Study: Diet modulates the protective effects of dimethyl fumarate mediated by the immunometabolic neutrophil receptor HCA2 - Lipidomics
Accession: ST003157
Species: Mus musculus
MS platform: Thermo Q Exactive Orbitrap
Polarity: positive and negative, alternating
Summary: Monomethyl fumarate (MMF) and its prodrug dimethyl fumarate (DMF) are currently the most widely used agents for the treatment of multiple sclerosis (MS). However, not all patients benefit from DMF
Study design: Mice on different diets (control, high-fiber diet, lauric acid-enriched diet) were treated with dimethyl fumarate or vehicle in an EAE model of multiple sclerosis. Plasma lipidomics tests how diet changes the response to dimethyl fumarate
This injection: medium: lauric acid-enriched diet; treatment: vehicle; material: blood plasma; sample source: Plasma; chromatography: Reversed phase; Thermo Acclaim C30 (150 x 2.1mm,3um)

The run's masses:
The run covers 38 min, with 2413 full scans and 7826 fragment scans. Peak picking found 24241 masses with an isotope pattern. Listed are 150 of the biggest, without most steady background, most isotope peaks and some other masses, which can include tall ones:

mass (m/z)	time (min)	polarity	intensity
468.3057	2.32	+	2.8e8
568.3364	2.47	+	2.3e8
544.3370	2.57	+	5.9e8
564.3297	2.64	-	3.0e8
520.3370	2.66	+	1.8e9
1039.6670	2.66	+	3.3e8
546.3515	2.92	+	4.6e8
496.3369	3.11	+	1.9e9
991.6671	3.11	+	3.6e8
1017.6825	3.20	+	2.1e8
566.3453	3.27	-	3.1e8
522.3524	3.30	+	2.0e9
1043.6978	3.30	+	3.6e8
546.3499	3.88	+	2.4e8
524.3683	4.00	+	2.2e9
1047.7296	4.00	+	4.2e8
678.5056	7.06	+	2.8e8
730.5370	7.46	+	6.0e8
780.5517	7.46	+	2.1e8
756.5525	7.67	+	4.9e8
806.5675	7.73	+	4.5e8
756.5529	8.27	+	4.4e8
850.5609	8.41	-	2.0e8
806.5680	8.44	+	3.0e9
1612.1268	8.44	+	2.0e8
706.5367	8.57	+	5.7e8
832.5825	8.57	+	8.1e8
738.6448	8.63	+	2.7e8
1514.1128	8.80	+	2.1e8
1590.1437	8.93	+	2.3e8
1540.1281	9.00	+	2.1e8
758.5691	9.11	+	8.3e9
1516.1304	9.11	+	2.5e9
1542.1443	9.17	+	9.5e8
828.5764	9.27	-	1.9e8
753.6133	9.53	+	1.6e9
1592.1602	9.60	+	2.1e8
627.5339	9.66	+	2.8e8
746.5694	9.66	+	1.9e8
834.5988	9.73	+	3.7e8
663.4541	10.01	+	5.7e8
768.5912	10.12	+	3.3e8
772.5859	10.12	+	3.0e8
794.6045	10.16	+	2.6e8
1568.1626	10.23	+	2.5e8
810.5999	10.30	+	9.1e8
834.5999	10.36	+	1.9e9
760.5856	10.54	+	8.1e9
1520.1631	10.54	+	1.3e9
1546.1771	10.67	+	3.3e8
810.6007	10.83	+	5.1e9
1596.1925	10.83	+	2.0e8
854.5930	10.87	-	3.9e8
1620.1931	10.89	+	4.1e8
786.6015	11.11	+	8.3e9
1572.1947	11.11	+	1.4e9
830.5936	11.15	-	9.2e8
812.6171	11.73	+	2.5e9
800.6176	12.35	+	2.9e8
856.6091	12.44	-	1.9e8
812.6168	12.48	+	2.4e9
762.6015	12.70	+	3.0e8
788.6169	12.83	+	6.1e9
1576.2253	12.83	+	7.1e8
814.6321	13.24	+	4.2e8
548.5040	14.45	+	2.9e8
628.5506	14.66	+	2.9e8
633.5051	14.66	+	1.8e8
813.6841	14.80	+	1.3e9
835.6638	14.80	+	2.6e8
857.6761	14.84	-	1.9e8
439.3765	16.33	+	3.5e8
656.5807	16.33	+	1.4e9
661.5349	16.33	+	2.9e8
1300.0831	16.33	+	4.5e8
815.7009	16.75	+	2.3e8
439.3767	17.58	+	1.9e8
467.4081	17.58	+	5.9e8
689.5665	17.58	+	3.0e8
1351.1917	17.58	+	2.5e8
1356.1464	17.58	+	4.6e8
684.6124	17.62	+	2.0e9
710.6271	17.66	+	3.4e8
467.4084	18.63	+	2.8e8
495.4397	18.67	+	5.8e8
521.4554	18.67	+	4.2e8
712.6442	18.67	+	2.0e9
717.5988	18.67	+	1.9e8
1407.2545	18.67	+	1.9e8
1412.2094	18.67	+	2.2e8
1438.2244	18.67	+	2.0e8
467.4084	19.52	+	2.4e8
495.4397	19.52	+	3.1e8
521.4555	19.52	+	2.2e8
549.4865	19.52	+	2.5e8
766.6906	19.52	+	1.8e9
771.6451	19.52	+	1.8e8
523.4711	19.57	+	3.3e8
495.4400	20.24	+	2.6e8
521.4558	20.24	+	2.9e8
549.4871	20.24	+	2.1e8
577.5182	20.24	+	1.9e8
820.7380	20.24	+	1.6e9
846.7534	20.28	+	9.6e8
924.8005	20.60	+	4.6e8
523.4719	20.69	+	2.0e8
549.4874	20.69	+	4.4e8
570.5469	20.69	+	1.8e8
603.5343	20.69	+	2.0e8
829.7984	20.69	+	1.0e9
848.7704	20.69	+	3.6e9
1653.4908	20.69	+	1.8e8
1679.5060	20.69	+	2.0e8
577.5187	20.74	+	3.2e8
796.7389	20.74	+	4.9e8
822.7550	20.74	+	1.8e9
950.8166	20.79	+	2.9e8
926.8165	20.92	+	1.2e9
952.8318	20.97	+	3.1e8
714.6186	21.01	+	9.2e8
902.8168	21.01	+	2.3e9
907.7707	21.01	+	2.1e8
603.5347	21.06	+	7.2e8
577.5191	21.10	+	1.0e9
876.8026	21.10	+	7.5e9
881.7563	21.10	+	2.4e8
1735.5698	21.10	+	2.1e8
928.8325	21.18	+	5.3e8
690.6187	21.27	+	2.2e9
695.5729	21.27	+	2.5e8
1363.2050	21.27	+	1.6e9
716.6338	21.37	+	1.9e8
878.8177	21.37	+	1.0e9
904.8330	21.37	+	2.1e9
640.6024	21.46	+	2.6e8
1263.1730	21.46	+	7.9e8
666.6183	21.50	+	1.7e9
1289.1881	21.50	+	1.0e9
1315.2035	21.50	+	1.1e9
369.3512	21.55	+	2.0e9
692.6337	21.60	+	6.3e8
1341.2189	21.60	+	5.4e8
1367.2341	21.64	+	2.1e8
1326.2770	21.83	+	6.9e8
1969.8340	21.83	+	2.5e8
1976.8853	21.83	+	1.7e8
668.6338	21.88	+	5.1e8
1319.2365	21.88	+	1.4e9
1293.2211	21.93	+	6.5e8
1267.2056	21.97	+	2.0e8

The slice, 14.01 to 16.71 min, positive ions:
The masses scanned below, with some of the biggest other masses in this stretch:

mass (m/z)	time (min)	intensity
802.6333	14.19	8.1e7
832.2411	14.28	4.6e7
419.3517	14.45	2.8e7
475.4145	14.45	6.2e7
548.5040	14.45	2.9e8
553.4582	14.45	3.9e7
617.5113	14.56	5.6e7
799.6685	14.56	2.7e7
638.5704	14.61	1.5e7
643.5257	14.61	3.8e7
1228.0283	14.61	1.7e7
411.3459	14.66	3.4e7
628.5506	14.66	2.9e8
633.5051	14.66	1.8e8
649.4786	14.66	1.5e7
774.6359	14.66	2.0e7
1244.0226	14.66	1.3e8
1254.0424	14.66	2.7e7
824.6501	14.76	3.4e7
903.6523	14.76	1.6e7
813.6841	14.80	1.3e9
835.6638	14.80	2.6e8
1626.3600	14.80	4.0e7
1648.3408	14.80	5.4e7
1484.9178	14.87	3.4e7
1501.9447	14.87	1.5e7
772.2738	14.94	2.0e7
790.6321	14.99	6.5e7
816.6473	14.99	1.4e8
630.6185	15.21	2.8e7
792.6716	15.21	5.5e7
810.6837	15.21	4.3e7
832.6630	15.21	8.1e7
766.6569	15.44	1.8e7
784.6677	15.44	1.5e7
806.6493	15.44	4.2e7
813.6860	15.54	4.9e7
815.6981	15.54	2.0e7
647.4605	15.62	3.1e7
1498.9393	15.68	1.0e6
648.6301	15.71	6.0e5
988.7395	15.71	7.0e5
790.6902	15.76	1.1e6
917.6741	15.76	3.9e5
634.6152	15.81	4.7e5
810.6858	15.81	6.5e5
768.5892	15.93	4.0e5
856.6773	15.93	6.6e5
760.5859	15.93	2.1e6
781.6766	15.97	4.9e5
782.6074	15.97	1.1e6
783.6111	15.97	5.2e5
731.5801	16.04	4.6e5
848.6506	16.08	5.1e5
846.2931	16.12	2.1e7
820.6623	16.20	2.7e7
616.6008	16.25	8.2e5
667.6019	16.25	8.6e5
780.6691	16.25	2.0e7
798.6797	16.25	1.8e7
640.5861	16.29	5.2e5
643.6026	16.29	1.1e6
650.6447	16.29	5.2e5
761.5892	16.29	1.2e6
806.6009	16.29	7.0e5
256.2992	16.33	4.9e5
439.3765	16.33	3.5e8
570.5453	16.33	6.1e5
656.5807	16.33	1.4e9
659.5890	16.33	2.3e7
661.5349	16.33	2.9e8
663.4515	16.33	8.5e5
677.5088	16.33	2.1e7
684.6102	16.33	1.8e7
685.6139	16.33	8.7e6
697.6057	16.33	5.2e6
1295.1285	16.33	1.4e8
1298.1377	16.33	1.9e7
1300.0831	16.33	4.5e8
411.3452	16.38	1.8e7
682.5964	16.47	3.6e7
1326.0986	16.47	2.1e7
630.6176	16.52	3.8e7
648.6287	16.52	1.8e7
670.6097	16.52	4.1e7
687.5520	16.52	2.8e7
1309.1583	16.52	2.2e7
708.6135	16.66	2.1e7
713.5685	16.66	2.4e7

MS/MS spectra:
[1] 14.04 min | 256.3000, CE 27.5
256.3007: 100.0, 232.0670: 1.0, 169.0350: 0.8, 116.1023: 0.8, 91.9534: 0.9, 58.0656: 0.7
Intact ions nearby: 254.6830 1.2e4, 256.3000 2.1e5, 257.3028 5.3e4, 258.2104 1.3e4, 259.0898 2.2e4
Tentative composition C17H38N+.

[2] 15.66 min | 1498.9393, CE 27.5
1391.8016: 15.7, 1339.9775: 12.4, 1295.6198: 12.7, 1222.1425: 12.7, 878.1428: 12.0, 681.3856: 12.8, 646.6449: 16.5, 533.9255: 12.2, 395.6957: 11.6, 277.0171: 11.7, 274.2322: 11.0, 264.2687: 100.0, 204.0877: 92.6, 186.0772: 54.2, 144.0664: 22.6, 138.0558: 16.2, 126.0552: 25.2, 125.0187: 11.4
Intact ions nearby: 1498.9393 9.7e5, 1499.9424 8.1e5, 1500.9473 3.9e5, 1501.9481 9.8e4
By mass alone: 144.0664 C6H10NO3+. No confident formula. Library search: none.

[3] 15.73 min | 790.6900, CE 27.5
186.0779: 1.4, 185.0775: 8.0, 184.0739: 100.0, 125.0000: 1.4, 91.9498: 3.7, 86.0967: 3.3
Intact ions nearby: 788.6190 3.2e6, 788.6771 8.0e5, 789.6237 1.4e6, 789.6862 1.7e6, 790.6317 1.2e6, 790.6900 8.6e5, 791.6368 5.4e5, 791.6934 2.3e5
Lipid SM 40:0;O2 (C45H93N2O6P, [M+H]+); chains and positions are not fixed. What was isolated is the M+1 isotope of that ion. (p = 0.90) The spectrum may be mixed.

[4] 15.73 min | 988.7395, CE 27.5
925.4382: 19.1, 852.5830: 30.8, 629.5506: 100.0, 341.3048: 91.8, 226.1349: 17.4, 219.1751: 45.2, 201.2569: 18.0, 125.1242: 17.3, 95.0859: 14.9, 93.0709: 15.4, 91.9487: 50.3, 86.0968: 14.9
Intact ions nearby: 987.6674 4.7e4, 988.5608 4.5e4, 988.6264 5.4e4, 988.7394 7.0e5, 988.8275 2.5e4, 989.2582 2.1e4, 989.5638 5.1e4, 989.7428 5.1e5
By mass alone: 95.0859 C7H11+, 93.0709 C7H9+, 86.0968 C5H12N+. No confident formula. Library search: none.

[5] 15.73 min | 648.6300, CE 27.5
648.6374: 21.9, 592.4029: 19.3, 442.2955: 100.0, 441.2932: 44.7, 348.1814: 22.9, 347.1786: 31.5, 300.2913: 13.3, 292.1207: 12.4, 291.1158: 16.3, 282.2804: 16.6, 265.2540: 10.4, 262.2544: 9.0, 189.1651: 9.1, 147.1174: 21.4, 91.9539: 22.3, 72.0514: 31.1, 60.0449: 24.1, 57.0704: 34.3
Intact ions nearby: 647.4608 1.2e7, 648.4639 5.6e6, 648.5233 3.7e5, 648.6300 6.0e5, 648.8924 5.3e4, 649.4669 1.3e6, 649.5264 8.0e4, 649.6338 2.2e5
Tentative composition C42H82NO3+. This scan alone may not settle the call. The spectrum may be mixed.

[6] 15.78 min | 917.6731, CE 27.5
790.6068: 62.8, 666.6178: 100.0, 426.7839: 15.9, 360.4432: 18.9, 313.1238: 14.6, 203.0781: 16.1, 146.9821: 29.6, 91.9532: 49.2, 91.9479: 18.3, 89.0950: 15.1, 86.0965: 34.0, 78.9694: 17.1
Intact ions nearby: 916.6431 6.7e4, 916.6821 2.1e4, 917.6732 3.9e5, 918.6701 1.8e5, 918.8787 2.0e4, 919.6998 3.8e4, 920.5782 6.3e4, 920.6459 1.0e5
By mass alone: 89.0950 C5H13O+, 86.0965 C5H12N+. No confident formula. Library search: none.

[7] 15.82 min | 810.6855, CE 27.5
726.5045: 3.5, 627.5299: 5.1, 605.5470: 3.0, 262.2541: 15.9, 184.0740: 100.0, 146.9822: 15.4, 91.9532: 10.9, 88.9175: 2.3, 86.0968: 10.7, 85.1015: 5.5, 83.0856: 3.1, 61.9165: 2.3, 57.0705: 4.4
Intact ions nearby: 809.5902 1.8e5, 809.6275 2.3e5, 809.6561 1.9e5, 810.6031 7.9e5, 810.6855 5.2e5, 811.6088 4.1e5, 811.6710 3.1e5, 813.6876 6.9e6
By mass alone: 86.0968 C5H12N+, 85.1015 C6H13+. No confident formula. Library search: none. The spectrum may be mixed.

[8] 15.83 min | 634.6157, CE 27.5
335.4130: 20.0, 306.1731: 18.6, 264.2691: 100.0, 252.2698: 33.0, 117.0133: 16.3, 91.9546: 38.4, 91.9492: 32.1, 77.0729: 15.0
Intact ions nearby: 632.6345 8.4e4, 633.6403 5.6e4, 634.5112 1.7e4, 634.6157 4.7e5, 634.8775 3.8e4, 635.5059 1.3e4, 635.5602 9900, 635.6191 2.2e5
A weak lead: Cer 41:1;O3, C41H81NO4, [M+H-H2O]+. Some main peaks are unassigned, so the spectrum may be mixed.

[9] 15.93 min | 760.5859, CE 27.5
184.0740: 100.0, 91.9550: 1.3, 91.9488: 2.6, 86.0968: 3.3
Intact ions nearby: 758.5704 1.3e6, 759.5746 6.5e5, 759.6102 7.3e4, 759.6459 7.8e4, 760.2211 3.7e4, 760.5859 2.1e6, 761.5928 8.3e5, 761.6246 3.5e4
Tentative composition C42H83NO8P+. (p = 0.83) Class: Glycerophospholipids.

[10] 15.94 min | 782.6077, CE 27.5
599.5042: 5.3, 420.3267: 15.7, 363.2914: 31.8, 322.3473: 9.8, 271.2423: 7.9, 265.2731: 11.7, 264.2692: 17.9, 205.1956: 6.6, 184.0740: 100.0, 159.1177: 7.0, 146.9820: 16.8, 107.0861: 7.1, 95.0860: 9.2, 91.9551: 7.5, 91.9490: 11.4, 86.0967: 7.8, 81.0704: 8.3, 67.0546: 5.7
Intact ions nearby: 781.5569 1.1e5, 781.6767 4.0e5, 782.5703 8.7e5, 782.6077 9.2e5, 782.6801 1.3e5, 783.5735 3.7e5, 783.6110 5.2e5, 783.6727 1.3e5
Tentative composition C45H85NO7P+. (p = 0.57) The spectrum may be mixed.

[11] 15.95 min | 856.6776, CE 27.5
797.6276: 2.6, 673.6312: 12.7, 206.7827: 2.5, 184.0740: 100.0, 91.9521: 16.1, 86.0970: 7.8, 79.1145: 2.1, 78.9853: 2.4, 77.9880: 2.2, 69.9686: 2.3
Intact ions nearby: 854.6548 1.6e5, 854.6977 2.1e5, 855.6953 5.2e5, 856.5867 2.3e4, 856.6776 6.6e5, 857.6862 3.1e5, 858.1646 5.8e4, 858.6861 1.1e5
Tentative composition C49H95NO8P+. (p = 0.79)

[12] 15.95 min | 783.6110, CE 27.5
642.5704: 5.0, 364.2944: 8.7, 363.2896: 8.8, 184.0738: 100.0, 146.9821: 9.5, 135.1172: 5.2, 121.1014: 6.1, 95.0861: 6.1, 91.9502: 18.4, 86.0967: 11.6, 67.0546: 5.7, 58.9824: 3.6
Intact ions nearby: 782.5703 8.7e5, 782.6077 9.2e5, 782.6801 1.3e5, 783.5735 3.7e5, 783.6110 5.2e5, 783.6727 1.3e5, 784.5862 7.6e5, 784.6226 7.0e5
By mass alone: 135.1172 C10H15+, 121.1014 C9H13+, 95.0861 C7H11+, 86.0967 C5H12N+, 67.0546 C5H7+. No confident formula. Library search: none.

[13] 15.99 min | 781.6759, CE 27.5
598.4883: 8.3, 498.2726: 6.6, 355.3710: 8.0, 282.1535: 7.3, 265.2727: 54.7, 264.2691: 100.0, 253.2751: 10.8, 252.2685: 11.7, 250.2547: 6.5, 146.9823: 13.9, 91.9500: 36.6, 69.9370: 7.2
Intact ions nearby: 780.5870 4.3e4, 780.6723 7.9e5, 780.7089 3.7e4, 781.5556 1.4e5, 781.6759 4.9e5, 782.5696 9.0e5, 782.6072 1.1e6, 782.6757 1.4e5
Probably HexCer 41:1;O2, C47H91NO8, as [M+H-H2O]+. What was isolated is the M+1 isotope of that ion. (p = 0.78)

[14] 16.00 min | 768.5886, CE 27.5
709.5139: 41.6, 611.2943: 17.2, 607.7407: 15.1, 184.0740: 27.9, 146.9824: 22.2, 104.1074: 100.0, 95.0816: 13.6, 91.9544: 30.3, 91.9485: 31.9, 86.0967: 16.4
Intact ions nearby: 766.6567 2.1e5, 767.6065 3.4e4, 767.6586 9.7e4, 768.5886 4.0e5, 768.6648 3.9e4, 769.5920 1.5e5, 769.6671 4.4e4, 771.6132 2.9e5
Precursor loses C3H9N to 709.5139. Ion C44H83NO7P+, likely [M+H]+ of C44H82NO7P; structure open. (p = 0.77) Class: Glycerophospholipids.

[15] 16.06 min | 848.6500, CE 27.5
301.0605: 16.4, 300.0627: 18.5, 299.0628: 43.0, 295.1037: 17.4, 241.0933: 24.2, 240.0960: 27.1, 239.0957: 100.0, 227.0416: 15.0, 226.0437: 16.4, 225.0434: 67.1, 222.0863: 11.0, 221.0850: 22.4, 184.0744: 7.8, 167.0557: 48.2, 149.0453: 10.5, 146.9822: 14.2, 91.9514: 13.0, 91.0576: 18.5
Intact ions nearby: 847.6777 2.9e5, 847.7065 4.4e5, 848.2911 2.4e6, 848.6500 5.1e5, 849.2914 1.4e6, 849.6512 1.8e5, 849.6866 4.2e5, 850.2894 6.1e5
No confident formula. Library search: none. The spectrum may be mixed.

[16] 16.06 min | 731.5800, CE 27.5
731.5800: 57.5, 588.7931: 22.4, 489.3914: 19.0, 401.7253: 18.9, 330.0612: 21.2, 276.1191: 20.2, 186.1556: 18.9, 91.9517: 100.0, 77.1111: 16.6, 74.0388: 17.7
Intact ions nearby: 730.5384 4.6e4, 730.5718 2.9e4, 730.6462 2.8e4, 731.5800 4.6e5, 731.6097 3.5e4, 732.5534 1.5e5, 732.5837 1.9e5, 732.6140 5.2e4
Composition C43H80NaO7+; not identified further. This ion alone may not settle the call. Some main peaks are unassigned, so the spectrum may be mixed.

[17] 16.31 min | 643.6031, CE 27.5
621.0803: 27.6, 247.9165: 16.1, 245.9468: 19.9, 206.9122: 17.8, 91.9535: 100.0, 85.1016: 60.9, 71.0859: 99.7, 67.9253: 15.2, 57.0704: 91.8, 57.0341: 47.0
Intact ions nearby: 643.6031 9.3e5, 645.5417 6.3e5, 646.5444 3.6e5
By mass alone: 85.1016 C6H13+, 71.0859 C5H11+, 57.0704 C4H9+, 57.0341 C3H5O+. No confident formula. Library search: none.

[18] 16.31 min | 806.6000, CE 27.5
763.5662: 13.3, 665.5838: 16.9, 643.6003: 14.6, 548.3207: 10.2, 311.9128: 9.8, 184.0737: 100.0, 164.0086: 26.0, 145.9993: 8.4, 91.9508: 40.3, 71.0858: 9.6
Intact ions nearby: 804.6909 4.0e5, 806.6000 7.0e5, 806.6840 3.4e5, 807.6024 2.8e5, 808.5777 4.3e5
Precursor loses C2H8NO4P to 665.5838. By mass alone: 71.0858 C5H11+. No confident formula. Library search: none.

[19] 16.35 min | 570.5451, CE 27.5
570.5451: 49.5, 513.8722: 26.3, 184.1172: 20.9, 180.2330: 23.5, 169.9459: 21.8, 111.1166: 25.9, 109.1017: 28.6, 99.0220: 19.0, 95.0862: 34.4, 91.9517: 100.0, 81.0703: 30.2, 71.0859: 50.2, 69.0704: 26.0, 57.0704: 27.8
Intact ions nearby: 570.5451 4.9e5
By mass alone: 109.1017 C8H13+, 95.0862 C7H11+, 81.0703 C6H9+, 71.0859 C5H11+, 57.0704 C4H9+. No confident formula. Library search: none.

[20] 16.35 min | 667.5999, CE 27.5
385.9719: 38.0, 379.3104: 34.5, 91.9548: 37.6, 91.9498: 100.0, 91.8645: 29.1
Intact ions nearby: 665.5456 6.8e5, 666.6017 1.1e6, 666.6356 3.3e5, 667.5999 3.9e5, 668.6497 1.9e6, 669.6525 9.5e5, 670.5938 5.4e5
Reads as inorganic or metal-containing ion. (p = 0.65)

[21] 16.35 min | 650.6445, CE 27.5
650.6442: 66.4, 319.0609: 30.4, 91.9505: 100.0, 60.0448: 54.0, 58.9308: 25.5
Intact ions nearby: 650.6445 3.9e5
Tentative composition C42H84NO3+.

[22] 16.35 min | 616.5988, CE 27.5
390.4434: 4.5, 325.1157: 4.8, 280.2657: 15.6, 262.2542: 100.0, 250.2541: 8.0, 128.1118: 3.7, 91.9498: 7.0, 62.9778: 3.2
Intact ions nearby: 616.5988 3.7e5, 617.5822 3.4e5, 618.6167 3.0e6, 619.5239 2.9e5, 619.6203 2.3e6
A weak lead: Cer 41:2;O2, C41H79NO3, [M+H-H2O]+. (p = 0.56)

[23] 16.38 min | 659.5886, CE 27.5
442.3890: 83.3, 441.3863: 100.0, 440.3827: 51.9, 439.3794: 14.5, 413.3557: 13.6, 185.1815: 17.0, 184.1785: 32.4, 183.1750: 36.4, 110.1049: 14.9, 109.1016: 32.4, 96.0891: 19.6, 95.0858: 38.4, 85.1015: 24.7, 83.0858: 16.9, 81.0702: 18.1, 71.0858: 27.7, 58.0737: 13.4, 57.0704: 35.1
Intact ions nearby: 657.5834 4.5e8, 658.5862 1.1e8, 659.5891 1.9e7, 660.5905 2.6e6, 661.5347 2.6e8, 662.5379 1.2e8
By mass alone: 109.1016 C8H13+, 95.0858 C7H11+, 85.1015 C6H13+, 71.0858 C5H11+, 57.0704 C4H9+. No confident formula. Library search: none.

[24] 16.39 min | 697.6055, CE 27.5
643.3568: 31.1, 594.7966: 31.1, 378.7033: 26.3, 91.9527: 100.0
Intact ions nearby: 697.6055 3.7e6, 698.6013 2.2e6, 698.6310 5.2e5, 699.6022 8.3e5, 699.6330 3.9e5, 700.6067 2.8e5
Reads as inorganic or metal-containing ion. (p = 0.65)

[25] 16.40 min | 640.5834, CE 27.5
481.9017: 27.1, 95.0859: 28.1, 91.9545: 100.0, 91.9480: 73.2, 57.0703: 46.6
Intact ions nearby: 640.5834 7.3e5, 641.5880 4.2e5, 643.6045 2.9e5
Reads as inorganic or metal-containing ion. (p = 0.65)

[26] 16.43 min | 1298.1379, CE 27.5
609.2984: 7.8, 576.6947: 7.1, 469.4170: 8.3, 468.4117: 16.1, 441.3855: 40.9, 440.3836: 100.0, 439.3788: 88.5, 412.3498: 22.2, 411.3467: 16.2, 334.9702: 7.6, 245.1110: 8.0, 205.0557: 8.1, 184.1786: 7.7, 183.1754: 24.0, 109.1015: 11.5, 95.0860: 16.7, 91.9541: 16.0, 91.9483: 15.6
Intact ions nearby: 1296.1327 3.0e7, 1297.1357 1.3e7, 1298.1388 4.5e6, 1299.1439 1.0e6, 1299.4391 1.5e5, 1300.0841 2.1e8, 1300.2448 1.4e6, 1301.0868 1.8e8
Tentative composition C82H153O10+.

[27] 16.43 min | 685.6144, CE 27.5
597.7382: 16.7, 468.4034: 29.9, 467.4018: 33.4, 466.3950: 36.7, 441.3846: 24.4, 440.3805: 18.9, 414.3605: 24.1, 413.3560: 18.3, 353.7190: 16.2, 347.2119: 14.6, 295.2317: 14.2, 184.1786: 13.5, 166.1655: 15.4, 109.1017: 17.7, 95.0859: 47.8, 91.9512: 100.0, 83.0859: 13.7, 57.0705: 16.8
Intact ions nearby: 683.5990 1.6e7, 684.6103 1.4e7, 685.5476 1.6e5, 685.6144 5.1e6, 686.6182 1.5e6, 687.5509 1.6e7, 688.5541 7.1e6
Tentative composition C41H82NO6+. What was isolated is the M+1 isotope of that ion.

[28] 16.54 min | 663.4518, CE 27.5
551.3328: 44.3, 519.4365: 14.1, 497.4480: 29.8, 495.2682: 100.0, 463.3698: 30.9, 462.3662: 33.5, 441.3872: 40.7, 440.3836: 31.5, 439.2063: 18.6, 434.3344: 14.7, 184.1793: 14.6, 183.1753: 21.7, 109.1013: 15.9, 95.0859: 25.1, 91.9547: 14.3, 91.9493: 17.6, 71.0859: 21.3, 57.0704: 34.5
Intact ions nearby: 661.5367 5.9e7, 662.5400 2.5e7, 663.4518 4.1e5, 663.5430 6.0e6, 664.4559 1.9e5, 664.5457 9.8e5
Tentatively Tris(2,4-di-tert-butylphenyl)phosphate, CC(C)(C)c1ccc(OP(=O)(Oc2ccc(C(C)(C)C)cc2C(C)(C)C)Oc2ccc(C(C)(C)C)cc2C(C)(C)C)c(C(C)(C)C)c1 or a related isomer (C42H63O4P, [M+H]+). (p = 0.60) The spectrum may be mixed.
Candidates for C42H63O4P [M+H]+, with the chance of each:
- Tris(2,4-di-tert-butylphenyl)phosphate, CC(C)(C)c1ccc(OP(=O)(Oc2ccc(C(C)(C)C)cc2C(C)(C)C)Oc2ccc(C(C)(C)C)cc2C(C)(C)C)c(C(C)(C)C)c1 (45%)
- tris(2,6-ditert-butylphenyl) phosphate, CC(C)(C)c1cccc(C(C)(C)C)c1OP(=O)(Oc1c(C(C)(C)C)cccc1C(C)(C)C)Oc1c(C(C)(C)C)cccc1C(C)(C)C (7%)
- other (48%)

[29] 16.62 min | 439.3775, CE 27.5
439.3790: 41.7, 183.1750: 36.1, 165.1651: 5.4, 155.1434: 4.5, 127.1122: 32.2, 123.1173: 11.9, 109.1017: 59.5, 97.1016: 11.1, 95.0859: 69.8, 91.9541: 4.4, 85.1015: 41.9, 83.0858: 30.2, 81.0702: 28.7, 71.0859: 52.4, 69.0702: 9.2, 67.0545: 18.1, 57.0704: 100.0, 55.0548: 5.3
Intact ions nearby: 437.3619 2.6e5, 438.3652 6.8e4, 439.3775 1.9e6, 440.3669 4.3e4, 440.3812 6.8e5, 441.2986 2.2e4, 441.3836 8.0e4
Ion C27H51O4+, likely [M+H-H2O]+ of C27H52O5; structure open. (p = 0.93) Class: Glycerolipids.

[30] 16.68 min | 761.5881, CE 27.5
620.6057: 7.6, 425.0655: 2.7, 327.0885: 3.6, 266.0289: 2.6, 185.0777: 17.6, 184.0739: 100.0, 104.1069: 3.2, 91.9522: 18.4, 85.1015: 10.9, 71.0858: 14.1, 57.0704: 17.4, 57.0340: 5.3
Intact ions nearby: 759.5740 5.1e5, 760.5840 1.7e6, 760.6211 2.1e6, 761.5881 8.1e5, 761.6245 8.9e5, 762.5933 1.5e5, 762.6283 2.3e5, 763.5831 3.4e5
Ion C42H83NO8P+, likely [M+H]+ of C42H82NO8P; structure open. (p = 0.86) Class: Glycerophospholipids. What was isolated is the M+1 isotope of that ion. The spectrum may be mixed.

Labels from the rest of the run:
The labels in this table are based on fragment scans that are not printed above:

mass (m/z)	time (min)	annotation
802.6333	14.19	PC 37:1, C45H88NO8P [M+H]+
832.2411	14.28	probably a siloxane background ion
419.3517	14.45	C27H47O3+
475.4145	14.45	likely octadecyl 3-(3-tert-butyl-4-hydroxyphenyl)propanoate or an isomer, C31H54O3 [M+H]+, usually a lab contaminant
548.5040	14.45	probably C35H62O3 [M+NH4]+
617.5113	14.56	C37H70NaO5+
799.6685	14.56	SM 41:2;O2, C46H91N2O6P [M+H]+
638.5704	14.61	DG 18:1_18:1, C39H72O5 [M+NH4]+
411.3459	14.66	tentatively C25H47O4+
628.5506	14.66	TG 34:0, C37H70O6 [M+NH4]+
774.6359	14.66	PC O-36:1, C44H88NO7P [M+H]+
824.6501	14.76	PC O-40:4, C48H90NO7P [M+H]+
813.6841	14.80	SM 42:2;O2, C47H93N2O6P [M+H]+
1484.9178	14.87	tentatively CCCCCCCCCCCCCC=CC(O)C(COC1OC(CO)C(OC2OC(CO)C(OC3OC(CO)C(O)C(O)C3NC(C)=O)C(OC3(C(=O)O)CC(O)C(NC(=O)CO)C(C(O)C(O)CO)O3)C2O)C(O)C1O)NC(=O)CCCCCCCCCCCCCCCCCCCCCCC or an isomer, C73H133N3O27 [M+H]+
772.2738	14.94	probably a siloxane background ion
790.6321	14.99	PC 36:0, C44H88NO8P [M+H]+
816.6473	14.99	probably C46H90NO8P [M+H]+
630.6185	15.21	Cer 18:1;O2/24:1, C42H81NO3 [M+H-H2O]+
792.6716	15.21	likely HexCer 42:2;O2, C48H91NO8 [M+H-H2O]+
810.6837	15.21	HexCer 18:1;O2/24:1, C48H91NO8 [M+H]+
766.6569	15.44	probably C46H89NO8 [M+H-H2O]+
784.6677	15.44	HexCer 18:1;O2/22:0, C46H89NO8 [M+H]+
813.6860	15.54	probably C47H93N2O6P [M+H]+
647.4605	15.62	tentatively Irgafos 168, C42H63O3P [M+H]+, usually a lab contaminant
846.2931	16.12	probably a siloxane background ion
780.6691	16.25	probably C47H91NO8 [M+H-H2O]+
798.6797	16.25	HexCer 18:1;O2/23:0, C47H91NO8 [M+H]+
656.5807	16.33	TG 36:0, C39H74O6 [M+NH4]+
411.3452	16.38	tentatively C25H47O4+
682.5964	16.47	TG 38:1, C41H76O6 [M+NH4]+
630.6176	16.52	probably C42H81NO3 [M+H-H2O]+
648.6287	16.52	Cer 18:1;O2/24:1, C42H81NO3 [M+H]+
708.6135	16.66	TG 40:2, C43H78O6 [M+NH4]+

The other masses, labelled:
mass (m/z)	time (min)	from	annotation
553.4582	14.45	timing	probably [M+Na]+ of the molecule that gives 548.5040 (C35H62O3)
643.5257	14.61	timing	probably [M+Na]+ of the molecule that gives 638.5704 (DG 18:1_18:1)
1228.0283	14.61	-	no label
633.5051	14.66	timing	probably [M+Na]+ of the molecule that gives 628.5506 (TG 34:0)
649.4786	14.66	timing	probably [M+K]+ of the molecule that gives 628.5506 (TG 34:0)
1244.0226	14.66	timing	probably [2M+Na]+ of the molecule that gives 628.5506 (TG 34:0)
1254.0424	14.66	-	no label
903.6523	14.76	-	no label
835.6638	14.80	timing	probably [M+Na]+ of the molecule that gives 813.6841 (SM 42:2;O2)
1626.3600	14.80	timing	probably [2M+H]+ of the molecule that gives 813.6841 (SM 42:2;O2)
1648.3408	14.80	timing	probably [2M+Na]+ of the molecule that gives 813.6841 (SM 42:2;O2)
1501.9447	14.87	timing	probably [M+NH4]+ of the molecule that gives 1484.9178 (C73H133N3O27)
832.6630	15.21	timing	probably [M+Na]+ of the molecule that gives 810.6837 (HexCer 18:1;O2/24:1)
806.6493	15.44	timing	probably [M+Na]+ of the molecule that gives 784.6677 (HexCer 18:1;O2/22:0)
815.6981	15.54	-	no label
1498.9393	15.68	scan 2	no label
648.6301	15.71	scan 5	tentatively C42H82NO3+ (the spectrum may be mixed)
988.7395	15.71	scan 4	no label
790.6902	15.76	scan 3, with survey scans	probably an isotope peak of 789.6861
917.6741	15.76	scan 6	no label
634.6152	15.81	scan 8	tentatively Cer 41:1;O3, C41H81NO4 [M+H-H2O]+ (the spectrum may be mixed)
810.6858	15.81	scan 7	no label
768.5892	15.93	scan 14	probably C44H82NO7P [M+H]+
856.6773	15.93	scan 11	tentatively C49H95NO8P+
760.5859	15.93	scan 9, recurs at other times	tentatively C42H83NO8P+ (perhaps background, or a peak's tail)
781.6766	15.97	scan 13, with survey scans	probably an isotope peak of 780.6725
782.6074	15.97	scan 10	tentatively C45H85NO7P+ (the spectrum may be mixed)
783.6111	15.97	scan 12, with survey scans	probably an isotope peak of 782.6074
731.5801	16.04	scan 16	probably C43H80NaO7+ (the spectrum may be mixed)
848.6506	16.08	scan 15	no label
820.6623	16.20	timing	probably [M+Na]+ of the molecule that gives 798.6797 (HexCer 18:1;O2/23:0)
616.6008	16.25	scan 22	tentatively Cer 41:2;O2, C41H79NO3 [M+H-H2O]+
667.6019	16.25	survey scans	probably an isotope peak of 666.6013
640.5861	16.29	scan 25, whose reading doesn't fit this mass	no label
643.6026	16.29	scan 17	no label
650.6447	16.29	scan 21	tentatively C42H84NO3+
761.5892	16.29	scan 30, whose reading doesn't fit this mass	no label
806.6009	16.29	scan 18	no label
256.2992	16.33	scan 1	tentatively C17H38N+
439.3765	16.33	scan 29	probably C27H52O5 [M+H-H2O]+
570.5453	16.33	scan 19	no label
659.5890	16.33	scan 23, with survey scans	probably an isotope peak of 656.5807
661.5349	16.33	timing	probably [M+Na]+ of the molecule that gives 656.5807 (TG 36:0)
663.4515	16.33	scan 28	tentatively Tris(2,4-di-tert-butylphenyl)phosphate or an isomer, C42H63O4P [M+H]+ (the spectrum may be mixed), usually a lab contaminant
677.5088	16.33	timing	probably [M+K]+ of the molecule that gives 656.5807 (TG 36:0)
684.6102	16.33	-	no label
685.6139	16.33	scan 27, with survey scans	probably an isotope peak of 684.6102
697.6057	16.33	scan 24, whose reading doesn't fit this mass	no label
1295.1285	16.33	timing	probably [2M+NH4]+ of the molecule that gives 656.5807 (TG 36:0)
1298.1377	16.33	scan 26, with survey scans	probably an isotope peak of 1295.1285, and not the ion that its scan alone suggests
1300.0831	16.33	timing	probably [2M+Na]+ of the molecule that gives 656.5807 (TG 36:0)
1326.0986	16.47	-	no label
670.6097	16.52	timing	probably [M+Na]+ of the molecule that gives 648.6287 (Cer 18:1;O2/24:1)
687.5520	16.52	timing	probably [M+Na]+ of the molecule that gives 682.5964 (TG 38:1)
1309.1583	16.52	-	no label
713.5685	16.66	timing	probably [M+Na]+ of the molecule that gives 708.6135 (TG 40:2)

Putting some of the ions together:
- At 14.45 min, 2 masses probably come from one molecule, C35H62O3: 548.5040 [M+NH4]+ and 553.4582 [M+Na]+.
- At 14.61 min, 2 masses probably come from one molecule, DG 18:1_18:1 (C39H72O5): 638.5704 [M+NH4]+ and 643.5257 [M+Na]+.
- At 14.66 min, 4 masses probably come from one molecule, TG 34:0 (C37H70O6): 628.5506 [M+NH4]+, 633.5051 [M+Na]+, 649.4786 [M+K]+ and 1244.0226 [2M+Na]+.
- At 14.80 min, 4 masses probably come from one molecule, SM 42:2;O2 (C47H93N2O6P): 813.6841 [M+H]+, 835.6638 [M+Na]+, 1626.3600 [2M+H]+ and 1648.3408 [2M+Na]+.
- At 14.87 min, 2 masses probably come from one molecule, tentatively CCCCCCCCCCCCCC=CC(O)C(COC1OC(CO)C(OC2OC(CO)C(OC3OC(CO)C(O)C(O)C3NC(C)=O)C(OC3(C(=O)O)CC(O)C(NC(=O)CO)C(C(O)C(O)CO)O3)C2O)C(O)C1O)NC(=O)CCCCCCCCCCCCCCCCCCCCCCC or an isomer (C73H133N3O27): 1484.9178 [M+H]+ and 1501.9447 [M+NH4]+.
- At 15.21 min, 2 masses probably come from one molecule, HexCer 18:1;O2/24:1 (C48H91NO8): 810.6837 [M+H]+ and 832.6630 [M+Na]+.
- At 15.44 min, 2 masses probably come from one molecule, HexCer 18:1;O2/22:0 (C46H89NO8): 784.6677 [M+H]+ and 806.6493 [M+Na]+.
- At 16.25 min, 2 masses probably come from one molecule, HexCer 18:1;O2/23:0 (C47H91NO8): 798.6797 [M+H]+ and 820.6623 [M+Na]+.
- At 16.33 min, 5 masses probably come from one molecule, TG 36:0 (C39H74O6): 656.5807 [M+NH4]+, 661.5349 [M+Na]+, 677.5088 [M+K]+, 1300.0831 [2M+Na]+ and 1295.1285 [2M+NH4]+.
- At 16.47 min, 2 masses probably come from one molecule, TG 38:1 (C41H76O6): 682.5964 [M+NH4]+ and 687.5520 [M+Na]+.
- At 16.52 min, 2 masses probably come from one molecule, Cer 18:1;O2/24:1 (C42H81NO3): 648.6287 [M+H]+ and 670.6097 [M+Na]+.
- At 16.66 min, 2 masses probably come from one molecule, TG 40:2 (C43H78O6): 708.6135 [M+NH4]+ and 713.5685 [M+Na]+.